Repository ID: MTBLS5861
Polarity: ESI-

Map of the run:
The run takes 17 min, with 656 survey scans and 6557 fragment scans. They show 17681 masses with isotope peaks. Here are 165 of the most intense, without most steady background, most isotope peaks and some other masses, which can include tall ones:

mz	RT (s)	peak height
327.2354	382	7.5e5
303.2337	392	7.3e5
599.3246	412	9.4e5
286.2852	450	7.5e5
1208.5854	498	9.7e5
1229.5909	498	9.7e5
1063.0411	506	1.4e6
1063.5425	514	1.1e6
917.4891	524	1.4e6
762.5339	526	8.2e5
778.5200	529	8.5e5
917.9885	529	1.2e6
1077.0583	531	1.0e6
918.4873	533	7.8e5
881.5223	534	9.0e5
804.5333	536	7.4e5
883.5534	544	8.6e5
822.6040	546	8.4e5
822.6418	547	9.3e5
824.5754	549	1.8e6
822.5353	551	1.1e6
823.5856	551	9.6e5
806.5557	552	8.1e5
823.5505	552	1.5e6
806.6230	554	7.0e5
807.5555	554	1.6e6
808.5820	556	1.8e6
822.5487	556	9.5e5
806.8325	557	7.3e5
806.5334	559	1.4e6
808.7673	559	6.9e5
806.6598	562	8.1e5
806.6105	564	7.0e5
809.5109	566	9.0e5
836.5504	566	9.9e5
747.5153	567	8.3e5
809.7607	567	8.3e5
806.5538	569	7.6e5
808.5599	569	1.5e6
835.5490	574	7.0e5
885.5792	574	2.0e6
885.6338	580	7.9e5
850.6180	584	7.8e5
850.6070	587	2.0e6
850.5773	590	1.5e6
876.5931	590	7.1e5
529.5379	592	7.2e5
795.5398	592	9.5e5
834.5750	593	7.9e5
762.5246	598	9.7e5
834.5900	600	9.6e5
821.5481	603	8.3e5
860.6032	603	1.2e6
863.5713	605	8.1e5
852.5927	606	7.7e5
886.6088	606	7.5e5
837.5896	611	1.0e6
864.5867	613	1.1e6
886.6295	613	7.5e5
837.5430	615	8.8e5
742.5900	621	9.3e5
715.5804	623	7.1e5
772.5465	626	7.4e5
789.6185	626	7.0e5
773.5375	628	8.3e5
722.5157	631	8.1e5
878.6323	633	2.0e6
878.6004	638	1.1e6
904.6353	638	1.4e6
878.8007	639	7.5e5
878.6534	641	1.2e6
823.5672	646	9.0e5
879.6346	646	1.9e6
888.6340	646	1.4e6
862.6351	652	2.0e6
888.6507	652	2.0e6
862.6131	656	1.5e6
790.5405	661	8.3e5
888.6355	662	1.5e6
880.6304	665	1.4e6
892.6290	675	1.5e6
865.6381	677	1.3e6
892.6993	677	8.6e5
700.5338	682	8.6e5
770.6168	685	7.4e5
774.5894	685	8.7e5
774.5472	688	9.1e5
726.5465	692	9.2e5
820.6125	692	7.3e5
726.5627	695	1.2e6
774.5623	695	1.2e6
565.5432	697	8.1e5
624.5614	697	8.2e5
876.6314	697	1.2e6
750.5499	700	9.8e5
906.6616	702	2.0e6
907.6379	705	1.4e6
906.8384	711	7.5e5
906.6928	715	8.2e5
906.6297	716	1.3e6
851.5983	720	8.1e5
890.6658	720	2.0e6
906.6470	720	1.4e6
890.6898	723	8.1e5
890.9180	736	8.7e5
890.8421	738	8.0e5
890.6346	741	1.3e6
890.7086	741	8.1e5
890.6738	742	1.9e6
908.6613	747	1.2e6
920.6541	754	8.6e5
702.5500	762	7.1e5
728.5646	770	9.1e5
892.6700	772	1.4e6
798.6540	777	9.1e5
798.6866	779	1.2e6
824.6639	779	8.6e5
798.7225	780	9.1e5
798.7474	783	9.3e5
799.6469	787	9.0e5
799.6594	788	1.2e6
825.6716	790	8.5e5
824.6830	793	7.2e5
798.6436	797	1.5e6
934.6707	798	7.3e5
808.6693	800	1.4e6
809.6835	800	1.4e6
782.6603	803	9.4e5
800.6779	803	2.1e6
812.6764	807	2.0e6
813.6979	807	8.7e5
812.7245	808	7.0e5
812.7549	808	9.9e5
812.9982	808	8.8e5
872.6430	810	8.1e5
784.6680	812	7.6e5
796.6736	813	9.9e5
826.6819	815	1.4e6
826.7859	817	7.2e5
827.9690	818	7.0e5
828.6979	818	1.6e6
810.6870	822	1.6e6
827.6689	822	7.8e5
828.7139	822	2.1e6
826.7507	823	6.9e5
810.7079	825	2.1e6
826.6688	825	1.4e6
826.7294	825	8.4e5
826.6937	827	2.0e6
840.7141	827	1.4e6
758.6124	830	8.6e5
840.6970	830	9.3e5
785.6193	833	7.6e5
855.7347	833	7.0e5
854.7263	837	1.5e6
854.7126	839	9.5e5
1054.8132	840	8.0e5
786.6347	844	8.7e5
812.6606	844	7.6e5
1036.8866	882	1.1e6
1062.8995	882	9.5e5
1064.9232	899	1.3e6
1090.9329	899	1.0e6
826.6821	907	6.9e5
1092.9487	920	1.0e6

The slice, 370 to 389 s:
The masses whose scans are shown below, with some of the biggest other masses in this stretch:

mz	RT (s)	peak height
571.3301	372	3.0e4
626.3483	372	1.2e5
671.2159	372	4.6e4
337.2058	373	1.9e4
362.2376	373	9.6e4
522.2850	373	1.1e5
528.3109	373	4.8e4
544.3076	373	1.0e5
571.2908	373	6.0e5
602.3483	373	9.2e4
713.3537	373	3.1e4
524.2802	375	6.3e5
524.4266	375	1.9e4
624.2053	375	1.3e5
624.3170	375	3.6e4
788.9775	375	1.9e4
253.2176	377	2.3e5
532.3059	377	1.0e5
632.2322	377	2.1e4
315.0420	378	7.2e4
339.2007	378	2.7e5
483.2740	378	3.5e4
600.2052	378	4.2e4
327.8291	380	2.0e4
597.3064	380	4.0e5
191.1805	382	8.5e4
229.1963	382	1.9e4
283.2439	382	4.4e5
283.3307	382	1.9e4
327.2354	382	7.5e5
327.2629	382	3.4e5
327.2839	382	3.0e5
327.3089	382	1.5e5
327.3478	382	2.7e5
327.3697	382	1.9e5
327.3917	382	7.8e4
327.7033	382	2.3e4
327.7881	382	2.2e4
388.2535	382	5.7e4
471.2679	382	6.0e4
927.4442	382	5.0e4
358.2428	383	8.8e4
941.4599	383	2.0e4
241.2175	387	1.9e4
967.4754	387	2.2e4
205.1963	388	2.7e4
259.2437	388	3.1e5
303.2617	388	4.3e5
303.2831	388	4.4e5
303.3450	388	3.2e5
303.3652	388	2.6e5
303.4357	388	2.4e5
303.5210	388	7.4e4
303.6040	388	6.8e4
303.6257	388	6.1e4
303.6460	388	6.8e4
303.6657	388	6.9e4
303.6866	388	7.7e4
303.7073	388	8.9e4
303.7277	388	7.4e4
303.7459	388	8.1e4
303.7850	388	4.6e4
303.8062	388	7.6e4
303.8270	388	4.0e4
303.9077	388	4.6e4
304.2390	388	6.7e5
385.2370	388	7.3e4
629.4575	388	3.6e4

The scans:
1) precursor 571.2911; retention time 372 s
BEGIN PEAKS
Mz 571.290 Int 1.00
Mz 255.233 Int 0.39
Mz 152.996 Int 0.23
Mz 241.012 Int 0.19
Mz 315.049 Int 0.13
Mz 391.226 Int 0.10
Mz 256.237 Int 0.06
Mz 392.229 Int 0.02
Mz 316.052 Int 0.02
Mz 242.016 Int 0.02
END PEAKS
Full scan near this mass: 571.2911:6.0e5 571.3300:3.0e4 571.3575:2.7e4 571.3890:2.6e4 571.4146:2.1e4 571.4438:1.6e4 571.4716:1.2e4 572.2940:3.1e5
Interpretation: Fragments are those of a lysophosphatidylinositol. Mass fits LPI 16:0, C25H49O12P, as [M-H]-.
Peak assignments: 152.996 C3H6O5P- | 241.012 C6H10O8P- | 255.233 C16H31O2- | 315.049 C9H16O10P- | 391.226 C19H36O6P- | 571.290 precursor

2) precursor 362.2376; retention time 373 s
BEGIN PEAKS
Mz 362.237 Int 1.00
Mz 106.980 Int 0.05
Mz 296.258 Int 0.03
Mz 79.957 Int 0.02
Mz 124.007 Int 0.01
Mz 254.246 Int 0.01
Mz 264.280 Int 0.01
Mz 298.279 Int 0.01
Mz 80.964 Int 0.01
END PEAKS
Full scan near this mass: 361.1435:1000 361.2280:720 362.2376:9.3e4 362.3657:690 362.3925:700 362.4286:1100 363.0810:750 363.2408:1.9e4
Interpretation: [M-H]- of C18H37NO4S; probably Tau-C16:0, CCCCCCCCCCCCCCCC(=O)NCCS(=O)(=O)O or a near isomer. Estimated probability 0.75. Likely class: Fatty Acyls.
Peak assignments: 80.964 HO3S- | 106.980 C2H3O3S- | 124.007 C2H6NO3S- | 296.258 C18H34NO2- (loss of H2O2S) | 362.237 precursor

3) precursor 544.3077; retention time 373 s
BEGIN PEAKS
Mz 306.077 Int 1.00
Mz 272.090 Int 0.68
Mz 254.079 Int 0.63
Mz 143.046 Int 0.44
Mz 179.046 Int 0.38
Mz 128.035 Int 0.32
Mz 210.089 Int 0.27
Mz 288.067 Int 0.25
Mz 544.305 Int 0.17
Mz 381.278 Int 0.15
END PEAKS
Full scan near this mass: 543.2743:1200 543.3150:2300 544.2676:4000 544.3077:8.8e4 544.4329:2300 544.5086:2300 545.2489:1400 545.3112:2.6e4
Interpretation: C26H46N3O7S-; most likely C26H47N3O7S as [M-H]-. No structure assigned. Estimated probability 0.85.
Peak assignments: 128.035 C5H6NO3- | 143.046 C5H7N2O3- | 179.046 C8H7N2O3- | 210.089 C9H12N3O3- | 254.079 C10H12N3O5- | 306.077 C10H16N3O6S- | 544.305 precursor

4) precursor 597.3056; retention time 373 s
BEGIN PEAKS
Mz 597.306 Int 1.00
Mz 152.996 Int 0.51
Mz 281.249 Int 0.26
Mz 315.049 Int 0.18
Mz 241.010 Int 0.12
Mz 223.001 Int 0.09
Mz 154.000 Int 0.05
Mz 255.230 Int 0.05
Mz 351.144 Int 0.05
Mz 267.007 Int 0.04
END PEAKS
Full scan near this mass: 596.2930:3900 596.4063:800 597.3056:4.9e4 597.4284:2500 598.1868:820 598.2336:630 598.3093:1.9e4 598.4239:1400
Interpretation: Level 3: LPI 18:1 | C27H51O12P | [M-H]-. Double-bond position and branching are not determined.
Peak assignments: 152.996 C3H6O5P- | 223.001 C6H8O7P- | 241.010 C6H10O8P- | 281.249 C18H33O2- | 351.144 C11H28O10P- | 597.306 precursor

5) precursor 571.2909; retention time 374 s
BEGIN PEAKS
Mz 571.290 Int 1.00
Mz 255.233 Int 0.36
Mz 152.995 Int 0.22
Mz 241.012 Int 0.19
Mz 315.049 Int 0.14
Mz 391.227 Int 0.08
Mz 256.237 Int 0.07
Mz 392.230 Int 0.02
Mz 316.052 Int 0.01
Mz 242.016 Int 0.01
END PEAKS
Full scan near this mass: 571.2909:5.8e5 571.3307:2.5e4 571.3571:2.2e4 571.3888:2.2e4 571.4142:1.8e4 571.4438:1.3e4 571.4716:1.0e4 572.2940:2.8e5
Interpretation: [M-H]- of LPI 16:0, C25H49O12P (rule-based lipid annotation).
Peak assignments: 152.995 C3H6O5P- | 241.012 C6H10O8P- | 255.233 C16H31O2- | 315.049 C9H16O10P- | 391.227 C19H36O6P- | 571.290 precursor

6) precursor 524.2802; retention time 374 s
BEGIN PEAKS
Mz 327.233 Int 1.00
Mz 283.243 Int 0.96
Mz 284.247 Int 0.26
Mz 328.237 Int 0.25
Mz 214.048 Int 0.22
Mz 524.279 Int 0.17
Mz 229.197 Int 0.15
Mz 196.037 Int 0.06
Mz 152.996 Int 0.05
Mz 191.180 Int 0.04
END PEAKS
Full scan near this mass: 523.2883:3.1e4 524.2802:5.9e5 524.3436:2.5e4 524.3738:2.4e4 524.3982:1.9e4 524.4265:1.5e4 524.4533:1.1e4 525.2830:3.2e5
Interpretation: [M-H]- of LPE 22:6, C27H44NO7P (rule-based lipid annotation).
Peak assignments: 152.996 C3H6O5P- | 191.180 C14H23- | 196.037 C5H11NO5P- | 214.048 C5H13NO6P- | 229.197 C17H25- | 283.243 C21H31- | 524.279 precursor

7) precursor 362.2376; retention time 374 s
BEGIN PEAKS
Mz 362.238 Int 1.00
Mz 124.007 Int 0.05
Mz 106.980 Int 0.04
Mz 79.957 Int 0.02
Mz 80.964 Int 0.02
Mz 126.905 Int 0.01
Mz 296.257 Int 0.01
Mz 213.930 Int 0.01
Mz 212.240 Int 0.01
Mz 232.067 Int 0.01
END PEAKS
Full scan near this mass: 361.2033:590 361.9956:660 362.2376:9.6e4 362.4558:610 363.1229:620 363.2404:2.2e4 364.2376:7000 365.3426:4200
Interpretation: [M-H]- of C18H37NO4S; probably Tau-C16:0, CCCCCCCCCCCCCCCC(=O)NCCS(=O)(=O)O or a near isomer. A better scan would help confirm this. Estimated probability 0.75.
Peak assignments: 80.964 HO3S- | 106.980 C2H3O3S- | 124.007 C2H6NO3S- | 212.240 C14H30N- | 296.257 C18H34NO2- (loss of H2O2S) | 362.238 precursor

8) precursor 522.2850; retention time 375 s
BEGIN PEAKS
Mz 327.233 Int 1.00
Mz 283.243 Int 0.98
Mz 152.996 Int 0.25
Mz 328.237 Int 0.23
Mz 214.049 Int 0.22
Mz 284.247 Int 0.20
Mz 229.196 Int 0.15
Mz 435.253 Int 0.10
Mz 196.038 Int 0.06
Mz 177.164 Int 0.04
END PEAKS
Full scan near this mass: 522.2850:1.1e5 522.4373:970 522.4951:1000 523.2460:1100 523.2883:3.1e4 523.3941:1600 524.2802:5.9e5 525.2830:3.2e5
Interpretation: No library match. Formula candidates: C26H40N3O8-, score 0.09.

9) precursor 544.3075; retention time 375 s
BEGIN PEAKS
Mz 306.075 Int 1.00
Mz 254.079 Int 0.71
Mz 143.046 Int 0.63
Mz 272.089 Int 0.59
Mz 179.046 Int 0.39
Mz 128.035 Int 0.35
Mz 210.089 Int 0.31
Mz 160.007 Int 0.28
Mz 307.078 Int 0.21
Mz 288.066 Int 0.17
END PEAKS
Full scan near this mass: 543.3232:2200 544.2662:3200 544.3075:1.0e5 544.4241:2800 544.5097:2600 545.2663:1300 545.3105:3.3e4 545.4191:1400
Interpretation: C26H46N3O7S-; most likely C26H47N3O7S as [M-H]-. No structure assigned. Estimated probability 0.85.
Peak assignments: 128.035 C5H6NO3- | 143.046 C5H7N2O3- | 160.007 C5H6NO3S- | 179.046 C8H7N2O3- | 210.089 C9H12N3O3- | 306.075 C10H16N3O6S-

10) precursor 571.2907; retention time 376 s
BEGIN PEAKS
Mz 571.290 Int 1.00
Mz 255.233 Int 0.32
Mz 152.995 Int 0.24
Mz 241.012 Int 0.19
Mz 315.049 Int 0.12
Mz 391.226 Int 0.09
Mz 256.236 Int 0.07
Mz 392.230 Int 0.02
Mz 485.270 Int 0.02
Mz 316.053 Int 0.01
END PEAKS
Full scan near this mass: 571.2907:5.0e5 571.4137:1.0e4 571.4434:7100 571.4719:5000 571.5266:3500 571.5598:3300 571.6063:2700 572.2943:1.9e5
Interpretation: Fragments are those of a lysophosphatidylinositol. Mass fits LPI 16:0, C25H49O12P, as [M-H]-.
Peak assignments: 152.995 C3H6O5P- | 241.012 C6H10O8P- | 255.233 C16H31O2- | 315.049 C9H16O10P- | 391.226 C19H36O6P- | 571.290 precursor

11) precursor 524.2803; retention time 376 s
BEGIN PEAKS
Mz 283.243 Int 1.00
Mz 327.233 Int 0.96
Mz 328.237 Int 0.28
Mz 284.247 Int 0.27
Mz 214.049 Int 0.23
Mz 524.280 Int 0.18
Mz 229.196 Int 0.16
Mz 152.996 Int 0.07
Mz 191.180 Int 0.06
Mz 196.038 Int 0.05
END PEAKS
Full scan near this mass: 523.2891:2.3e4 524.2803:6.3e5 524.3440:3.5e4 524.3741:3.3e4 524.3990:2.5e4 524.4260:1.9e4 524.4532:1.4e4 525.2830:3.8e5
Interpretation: Level 3: LPE 22:6 | C27H44NO7P | [M-H]-.
Peak assignments: 152.996 C3H6O5P- | 191.180 C14H23- | 196.038 C5H11NO5P- | 214.049 C5H13NO6P- | 229.196 C17H25- | 283.243 C21H31- | 524.280 precursor

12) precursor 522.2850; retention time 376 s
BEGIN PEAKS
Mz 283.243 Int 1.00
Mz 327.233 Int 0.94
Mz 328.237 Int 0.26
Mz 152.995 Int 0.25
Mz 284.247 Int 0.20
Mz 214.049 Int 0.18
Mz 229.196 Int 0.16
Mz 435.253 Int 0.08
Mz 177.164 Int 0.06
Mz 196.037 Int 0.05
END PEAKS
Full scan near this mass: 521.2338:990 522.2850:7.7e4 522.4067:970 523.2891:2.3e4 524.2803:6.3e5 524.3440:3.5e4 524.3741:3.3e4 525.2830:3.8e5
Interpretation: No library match. Formula candidates: C26H40N3O8-, score 0.08.

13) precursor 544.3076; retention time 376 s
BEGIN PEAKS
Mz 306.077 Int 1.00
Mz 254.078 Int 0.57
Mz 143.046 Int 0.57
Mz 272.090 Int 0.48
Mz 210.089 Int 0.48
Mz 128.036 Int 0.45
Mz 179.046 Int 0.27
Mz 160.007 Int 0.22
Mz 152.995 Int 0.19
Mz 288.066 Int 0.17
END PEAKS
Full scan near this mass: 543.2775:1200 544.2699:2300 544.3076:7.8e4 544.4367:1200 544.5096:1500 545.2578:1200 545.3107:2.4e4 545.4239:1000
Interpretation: C26H46N3O7S-; most likely C26H47N3O7S as [M-H]-. No structure assigned. Estimated probability 0.85.
Peak assignments: 128.036 C5H6NO3- | 143.046 C5H7N2O3- | 160.007 C5H6NO3S- | 179.046 C8H7N2O3- | 210.089 C9H12N3O3- | 272.090 C10H14N3O6- | 306.077 C10H16N3O6S-

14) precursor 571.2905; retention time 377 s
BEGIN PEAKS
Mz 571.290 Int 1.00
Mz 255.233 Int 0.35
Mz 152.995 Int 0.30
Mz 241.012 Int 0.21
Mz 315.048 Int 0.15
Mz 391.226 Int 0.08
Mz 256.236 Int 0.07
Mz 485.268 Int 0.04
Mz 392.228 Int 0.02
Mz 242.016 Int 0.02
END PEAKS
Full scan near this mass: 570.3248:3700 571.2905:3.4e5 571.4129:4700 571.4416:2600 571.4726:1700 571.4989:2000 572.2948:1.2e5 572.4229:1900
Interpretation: Lipid: LPI 16:0 (C25H49O12P, [M-H]-).
Peak assignments: 152.995 C3H6O5P- | 255.233 C16H31O2- | 315.048 C9H16O10P- | 391.226 C19H36O6P- | 571.290 precursor

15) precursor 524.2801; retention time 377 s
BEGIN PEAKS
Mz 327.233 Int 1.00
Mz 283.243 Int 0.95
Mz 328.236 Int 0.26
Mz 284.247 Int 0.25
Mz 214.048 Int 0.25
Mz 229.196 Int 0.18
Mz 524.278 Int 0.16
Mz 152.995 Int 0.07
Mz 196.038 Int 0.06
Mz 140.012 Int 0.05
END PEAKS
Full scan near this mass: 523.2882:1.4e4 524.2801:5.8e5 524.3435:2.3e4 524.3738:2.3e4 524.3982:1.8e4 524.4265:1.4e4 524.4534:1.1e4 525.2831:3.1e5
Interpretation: lysophosphatidylethanolamine; LPE 22:6; C27H44NO7P; [M-H]-. The chain is known only by its carbons and double bonds.
Peak assignments: 140.012 C2H7NO4P- | 152.995 C3H6O5P- | 196.038 C5H11NO5P- | 214.048 C5H13NO6P- | 229.196 C17H25- | 283.243 C21H31- | 524.278 precursor

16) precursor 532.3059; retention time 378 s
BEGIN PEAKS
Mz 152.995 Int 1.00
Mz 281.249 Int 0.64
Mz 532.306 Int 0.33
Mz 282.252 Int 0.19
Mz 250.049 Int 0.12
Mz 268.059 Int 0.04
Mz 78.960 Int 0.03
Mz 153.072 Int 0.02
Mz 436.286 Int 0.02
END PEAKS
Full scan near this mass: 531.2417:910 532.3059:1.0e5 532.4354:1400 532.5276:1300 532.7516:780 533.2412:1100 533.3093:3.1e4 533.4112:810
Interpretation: Tentative composition C26H47NO8P-. Estimated probability 0.68.
Peak assignments: 152.995 C3H6O5P- | 281.249 C18H33O2- | 532.306 precursor

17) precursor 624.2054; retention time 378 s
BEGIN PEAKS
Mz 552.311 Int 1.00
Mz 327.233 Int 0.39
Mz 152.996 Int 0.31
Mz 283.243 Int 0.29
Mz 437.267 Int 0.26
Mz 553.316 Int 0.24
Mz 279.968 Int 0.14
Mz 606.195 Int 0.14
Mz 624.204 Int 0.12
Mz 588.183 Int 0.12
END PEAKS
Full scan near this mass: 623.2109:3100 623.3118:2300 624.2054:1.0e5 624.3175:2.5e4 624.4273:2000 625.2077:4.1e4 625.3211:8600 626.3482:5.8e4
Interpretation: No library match. Formula: undetermined. Precursor loses H2O to 606.195, 2 H2O to 588.183.

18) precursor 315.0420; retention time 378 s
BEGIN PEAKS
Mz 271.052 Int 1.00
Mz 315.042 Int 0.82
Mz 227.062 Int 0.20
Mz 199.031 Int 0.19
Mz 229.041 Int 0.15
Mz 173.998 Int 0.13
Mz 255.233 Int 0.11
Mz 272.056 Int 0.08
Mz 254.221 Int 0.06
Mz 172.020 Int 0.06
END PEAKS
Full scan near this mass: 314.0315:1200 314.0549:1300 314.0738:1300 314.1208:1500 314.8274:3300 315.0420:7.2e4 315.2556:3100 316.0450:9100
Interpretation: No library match. Formula candidates: C10H11N4O6S-, score 0.59. If right, neutral C10H12N4O6S, [M-H]-. Assuming C10H11N4O6S-: fragments: 271.052 C9H11N4O4S-, 229.041 C7H9N4O3S-, 227.062 C8H11N4O2S-, 199.031 C6H7N4O2S-, 173.998 C4H4N3O3S-, 172.020 C5H6N3O2S-. Precursor loses CO2 to 271.052, C3H2O3 to 229.041.

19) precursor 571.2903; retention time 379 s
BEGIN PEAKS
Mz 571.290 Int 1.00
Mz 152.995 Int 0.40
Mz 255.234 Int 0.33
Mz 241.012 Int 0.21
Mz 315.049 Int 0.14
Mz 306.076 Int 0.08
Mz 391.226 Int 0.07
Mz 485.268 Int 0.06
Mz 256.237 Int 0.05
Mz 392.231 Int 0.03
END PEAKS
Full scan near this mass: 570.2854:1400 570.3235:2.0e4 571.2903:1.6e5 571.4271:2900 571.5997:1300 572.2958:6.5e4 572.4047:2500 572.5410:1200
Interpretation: lysophosphatidylinositol; LPI 16:0; C25H49O12P; [M-H]-.
Peak assignments: 152.995 C3H6O5P- | 255.234 C16H31O2- | 315.049 C9H16O10P- | 391.226 C19H36O6P- | 571.290 precursor

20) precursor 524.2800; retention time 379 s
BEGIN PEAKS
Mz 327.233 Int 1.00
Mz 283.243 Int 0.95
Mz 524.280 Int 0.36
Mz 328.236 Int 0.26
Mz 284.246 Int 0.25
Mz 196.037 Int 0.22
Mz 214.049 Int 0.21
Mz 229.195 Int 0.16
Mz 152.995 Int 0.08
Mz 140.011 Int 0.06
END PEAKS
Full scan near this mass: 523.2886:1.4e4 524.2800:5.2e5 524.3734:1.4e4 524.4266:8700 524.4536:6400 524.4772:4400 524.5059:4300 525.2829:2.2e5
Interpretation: [M-H]- of LPE 22:6, C27H44NO7P (rule-based lipid annotation). The chain is known only by its carbons and double bonds.
Peak assignments: 140.011 C2H7NO4P- | 152.995 C3H6O5P- | 196.037 C5H11NO5P- | 214.049 C5H13NO6P- | 229.195 C17H25- | 283.243 C21H31- | 524.280 precursor

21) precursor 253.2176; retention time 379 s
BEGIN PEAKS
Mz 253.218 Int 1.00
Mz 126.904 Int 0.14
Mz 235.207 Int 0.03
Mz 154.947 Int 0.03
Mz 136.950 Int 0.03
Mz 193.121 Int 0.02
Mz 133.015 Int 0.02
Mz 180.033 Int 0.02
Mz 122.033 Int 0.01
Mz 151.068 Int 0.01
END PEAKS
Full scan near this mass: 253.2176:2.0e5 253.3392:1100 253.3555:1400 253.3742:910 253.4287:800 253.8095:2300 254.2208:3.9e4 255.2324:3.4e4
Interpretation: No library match. Formula: undetermined. Precursor loses H2O to 235.207.

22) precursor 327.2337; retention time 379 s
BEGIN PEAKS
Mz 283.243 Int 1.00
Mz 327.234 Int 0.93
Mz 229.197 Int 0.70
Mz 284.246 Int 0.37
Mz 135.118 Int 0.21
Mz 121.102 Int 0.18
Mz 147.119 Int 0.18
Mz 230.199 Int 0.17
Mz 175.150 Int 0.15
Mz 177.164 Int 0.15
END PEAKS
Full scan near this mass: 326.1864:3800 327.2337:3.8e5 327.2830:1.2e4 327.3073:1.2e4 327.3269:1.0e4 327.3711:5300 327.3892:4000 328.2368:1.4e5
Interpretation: Lipid FA 22:6 (C22H32O2, [M-H]-); chains and positions are not fixed. Estimated probability 0.90.
Peak assignments: 121.102 C9H13- | 135.118 C10H15- | 147.119 C11H15- | 175.150 C13H19- | 177.164 C13H21- | 229.197 C17H25- (loss of C5H6O2) | 283.243 C21H31- (loss of CO2) | 327.234 precursor

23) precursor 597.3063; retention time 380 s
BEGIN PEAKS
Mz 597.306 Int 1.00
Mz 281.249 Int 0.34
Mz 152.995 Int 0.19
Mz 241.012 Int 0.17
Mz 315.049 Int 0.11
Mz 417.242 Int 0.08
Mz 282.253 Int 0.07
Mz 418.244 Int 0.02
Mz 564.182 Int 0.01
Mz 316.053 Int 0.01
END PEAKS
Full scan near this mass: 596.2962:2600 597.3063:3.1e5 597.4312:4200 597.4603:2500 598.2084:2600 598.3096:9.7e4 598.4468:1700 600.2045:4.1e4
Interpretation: lysophosphatidylinositol; LPI 18:1; C27H51O12P; [M-H]-.
Peak assignments: 152.995 C3H6O5P- | 241.012 C6H10O8P- | 281.249 C18H33O2- | 417.242 C21H38O6P- | 597.306 precursor

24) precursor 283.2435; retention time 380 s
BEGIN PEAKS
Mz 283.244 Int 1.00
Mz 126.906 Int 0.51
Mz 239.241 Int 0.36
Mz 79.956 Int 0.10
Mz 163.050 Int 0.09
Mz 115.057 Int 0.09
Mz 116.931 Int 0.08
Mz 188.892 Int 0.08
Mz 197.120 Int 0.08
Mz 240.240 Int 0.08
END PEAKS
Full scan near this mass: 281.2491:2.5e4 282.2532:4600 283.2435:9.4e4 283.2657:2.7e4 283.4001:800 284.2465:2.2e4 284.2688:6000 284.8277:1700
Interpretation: Appears at about the same time as scan 22, which has this ion among its fragments, so it may be a piece formed before the scan. Without that clue: Ion formula C21H31-; adduct and structure open. May be an in-source fragment.

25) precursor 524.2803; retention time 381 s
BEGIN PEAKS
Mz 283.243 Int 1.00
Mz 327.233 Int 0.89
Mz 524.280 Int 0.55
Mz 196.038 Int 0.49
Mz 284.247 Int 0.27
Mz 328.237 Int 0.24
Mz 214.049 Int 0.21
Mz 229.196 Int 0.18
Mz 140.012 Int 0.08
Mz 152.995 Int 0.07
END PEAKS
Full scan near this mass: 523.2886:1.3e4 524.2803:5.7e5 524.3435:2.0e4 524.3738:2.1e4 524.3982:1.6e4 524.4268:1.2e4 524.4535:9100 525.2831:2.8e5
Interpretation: Fragments are those of a lysophosphatidylethanolamine. Mass fits LPE 22:6, C27H44NO7P, as [M-H]-.
Peak assignments: 140.012 C2H7NO4P- | 152.995 C3H6O5P- | 196.038 C5H11NO5P- | 229.196 C17H25- | 283.243 C21H31- | 524.280 precursor

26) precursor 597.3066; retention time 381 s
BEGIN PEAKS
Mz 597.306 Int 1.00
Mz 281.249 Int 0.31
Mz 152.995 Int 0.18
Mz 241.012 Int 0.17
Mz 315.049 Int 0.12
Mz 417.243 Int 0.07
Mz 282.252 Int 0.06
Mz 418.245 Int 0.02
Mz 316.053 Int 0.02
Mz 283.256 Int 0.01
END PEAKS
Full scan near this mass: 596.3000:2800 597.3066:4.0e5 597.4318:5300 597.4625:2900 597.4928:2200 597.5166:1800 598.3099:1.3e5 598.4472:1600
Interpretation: LPI 18:1, C27H51O12P, [M-H]-; lysophosphatidylinositol by its class-specific fragments.
Peak assignments: 152.995 C3H6O5P- | 241.012 C6H10O8P- | 281.249 C18H33O2- | 417.243 C21H38O6P- | 597.306 precursor

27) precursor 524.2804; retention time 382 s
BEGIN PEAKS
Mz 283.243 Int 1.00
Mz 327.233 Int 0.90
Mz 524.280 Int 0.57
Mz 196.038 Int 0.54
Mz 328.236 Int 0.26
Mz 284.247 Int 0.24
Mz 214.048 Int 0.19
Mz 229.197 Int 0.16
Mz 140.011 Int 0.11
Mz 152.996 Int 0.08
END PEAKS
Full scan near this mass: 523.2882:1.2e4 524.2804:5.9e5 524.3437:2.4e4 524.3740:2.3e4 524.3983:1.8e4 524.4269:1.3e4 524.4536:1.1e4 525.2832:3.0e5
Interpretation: [M-H]- of LPE 22:6, C27H44NO7P (rule-based lipid annotation).
Peak assignments: 140.011 C2H7NO4P- | 152.996 C3H6O5P- | 196.038 C5H11NO5P- | 214.048 C5H13NO6P- | 229.197 C17H25- | 283.243 C21H31- | 524.280 precursor

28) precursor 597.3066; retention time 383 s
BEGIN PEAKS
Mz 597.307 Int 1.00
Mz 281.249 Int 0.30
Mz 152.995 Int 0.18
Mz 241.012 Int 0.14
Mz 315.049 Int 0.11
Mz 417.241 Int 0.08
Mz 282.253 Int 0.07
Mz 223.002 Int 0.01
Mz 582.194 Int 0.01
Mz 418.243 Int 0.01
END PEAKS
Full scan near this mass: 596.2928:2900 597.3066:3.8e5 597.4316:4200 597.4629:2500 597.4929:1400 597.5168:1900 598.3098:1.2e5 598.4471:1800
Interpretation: lysophosphatidylinositol; LPI 18:1; C27H51O12P; [M-H]-.
Peak assignments: 152.995 C3H6O5P- | 281.249 C18H33O2- | 417.241 C21H38O6P- | 597.307 precursor

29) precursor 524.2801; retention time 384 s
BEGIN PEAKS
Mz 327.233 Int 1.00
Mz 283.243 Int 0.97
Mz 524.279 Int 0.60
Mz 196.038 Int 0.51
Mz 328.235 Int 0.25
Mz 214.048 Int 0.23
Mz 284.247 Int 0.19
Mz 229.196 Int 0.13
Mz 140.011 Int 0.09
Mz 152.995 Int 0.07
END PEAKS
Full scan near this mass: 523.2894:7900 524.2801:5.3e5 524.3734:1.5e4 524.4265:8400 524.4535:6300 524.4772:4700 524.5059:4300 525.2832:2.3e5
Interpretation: LPE 22:6, C27H44NO7P, [M-H]-; lysophosphatidylethanolamine by its class-specific fragments.
Peak assignments: 140.011 C2H7NO4P- | 152.995 C3H6O5P- | 196.038 C5H11NO5P- | 214.048 C5H13NO6P- | 229.196 C17H25- | 283.243 C21H31- | 524.279 precursor

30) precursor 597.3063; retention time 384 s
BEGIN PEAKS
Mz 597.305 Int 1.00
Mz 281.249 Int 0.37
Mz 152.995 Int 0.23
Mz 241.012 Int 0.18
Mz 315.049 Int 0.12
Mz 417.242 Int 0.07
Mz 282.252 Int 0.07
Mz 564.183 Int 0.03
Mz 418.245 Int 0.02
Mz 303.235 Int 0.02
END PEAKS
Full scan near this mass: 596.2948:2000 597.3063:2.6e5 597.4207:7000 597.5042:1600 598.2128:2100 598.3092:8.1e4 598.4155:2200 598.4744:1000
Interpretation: [M-H]- of LPI 18:1, C27H51O12P (rule-based lipid annotation).
Peak assignments: 152.995 C3H6O5P- | 241.012 C6H10O8P- | 281.249 C18H33O2- | 417.242 C21H38O6P- | 597.305 precursor

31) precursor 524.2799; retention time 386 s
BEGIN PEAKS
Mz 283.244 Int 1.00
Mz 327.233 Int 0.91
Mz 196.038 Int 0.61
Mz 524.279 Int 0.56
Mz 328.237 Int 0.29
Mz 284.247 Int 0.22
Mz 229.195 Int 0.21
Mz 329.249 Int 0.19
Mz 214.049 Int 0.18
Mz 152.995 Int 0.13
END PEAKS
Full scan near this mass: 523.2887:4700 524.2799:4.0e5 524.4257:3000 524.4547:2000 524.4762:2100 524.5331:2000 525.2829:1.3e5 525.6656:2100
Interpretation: LPE 22:6, C27H44NO7P, [M-H]-; lysophosphatidylethanolamine by its class-specific fragments.
Peak assignments: 152.995 C3H6O5P- | 196.038 C5H11NO5P- | 229.195 C17H25- | 283.244 C21H31- | 329.249 C22H33O2- | 524.279 precursor

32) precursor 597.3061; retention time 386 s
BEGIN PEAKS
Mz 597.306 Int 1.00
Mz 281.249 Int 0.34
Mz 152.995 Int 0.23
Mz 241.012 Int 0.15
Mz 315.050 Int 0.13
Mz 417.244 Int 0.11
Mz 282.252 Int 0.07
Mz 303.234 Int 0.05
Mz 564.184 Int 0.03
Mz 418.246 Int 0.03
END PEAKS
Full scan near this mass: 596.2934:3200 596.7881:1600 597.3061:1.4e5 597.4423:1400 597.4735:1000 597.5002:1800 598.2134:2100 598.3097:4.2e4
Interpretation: Lipid: LPI 18:1 (C27H51O12P, [M-H]-).
Peak assignments: 152.995 C3H6O5P- | 281.249 C18H33O2- | 417.244 C21H38O6P- | 597.306 precursor

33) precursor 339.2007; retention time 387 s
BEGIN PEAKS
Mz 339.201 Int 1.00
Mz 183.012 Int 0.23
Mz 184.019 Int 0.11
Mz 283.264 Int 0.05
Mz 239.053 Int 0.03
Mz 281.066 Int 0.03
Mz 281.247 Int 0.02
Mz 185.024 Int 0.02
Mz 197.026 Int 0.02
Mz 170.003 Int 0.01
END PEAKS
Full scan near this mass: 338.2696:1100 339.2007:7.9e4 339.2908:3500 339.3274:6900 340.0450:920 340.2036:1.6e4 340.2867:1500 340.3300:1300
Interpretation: Tentative composition C19H31O3S-. Estimated probability 0.54.
Chance of each structure for C19H32O3S [M-H]-: 4-tridecylbenzenesulfonic acid, CCCCCCCCCCCCCc1ccc(S(=O)(=O)O)cc1: 40% | other: 60%
Peak assignments: 183.012 C8H7O3S- | 339.201 precursor

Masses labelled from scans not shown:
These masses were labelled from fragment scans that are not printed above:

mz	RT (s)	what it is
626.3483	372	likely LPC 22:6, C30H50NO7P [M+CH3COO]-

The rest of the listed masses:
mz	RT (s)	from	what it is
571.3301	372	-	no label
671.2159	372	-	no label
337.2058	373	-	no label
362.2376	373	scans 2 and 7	likely Tau-C16:0 or an isomer, C18H37NO4S [M-H]-
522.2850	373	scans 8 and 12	no label
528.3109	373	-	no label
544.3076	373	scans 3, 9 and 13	probably C26H47N3O7S [M-H]-
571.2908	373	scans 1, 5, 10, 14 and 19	LPI 16:0, C25H49O12P [M-H]-
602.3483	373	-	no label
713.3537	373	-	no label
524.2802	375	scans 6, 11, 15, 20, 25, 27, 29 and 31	LPE 22:6, C27H44NO7P [M-H]-
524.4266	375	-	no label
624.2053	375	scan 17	no label
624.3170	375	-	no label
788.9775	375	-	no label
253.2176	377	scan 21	no label
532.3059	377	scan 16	tentatively C26H47NO8P-
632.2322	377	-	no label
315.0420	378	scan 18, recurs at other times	no label (perhaps background, or a peak's tail)
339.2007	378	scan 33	tentatively C19H31O3S-
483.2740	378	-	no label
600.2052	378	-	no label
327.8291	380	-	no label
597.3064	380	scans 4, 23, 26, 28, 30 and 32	LPI 18:1, C27H51O12P [M-H]-
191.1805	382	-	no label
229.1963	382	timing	probably an in-source fragment of the molecule that gives 327.2354 (FA 22:6)
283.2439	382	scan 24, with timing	C21H31-, probably an in-source fragment of the molecule that gives 327.2354 (FA 22:6)
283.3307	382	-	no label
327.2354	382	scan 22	FA 22:6, C22H32O2 [M-H]-
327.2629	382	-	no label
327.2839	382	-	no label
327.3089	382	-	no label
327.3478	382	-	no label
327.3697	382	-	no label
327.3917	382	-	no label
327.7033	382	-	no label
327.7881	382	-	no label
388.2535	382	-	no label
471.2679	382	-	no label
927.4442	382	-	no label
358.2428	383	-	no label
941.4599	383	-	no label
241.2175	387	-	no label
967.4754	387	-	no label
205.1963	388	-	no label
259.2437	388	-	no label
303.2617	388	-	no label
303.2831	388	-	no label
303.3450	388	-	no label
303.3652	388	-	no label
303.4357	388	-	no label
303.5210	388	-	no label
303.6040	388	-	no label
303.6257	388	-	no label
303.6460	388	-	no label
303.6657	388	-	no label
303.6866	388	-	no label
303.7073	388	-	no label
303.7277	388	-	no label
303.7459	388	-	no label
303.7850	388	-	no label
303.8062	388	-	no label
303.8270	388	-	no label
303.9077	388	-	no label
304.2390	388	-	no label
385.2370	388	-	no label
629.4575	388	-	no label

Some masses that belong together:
- At 382 s, 3 masses probably come from one molecule, FA 22:6 (C22H32O2): 327.2354 [M-H]-, 229.1963 fragment and 283.2439 fragment.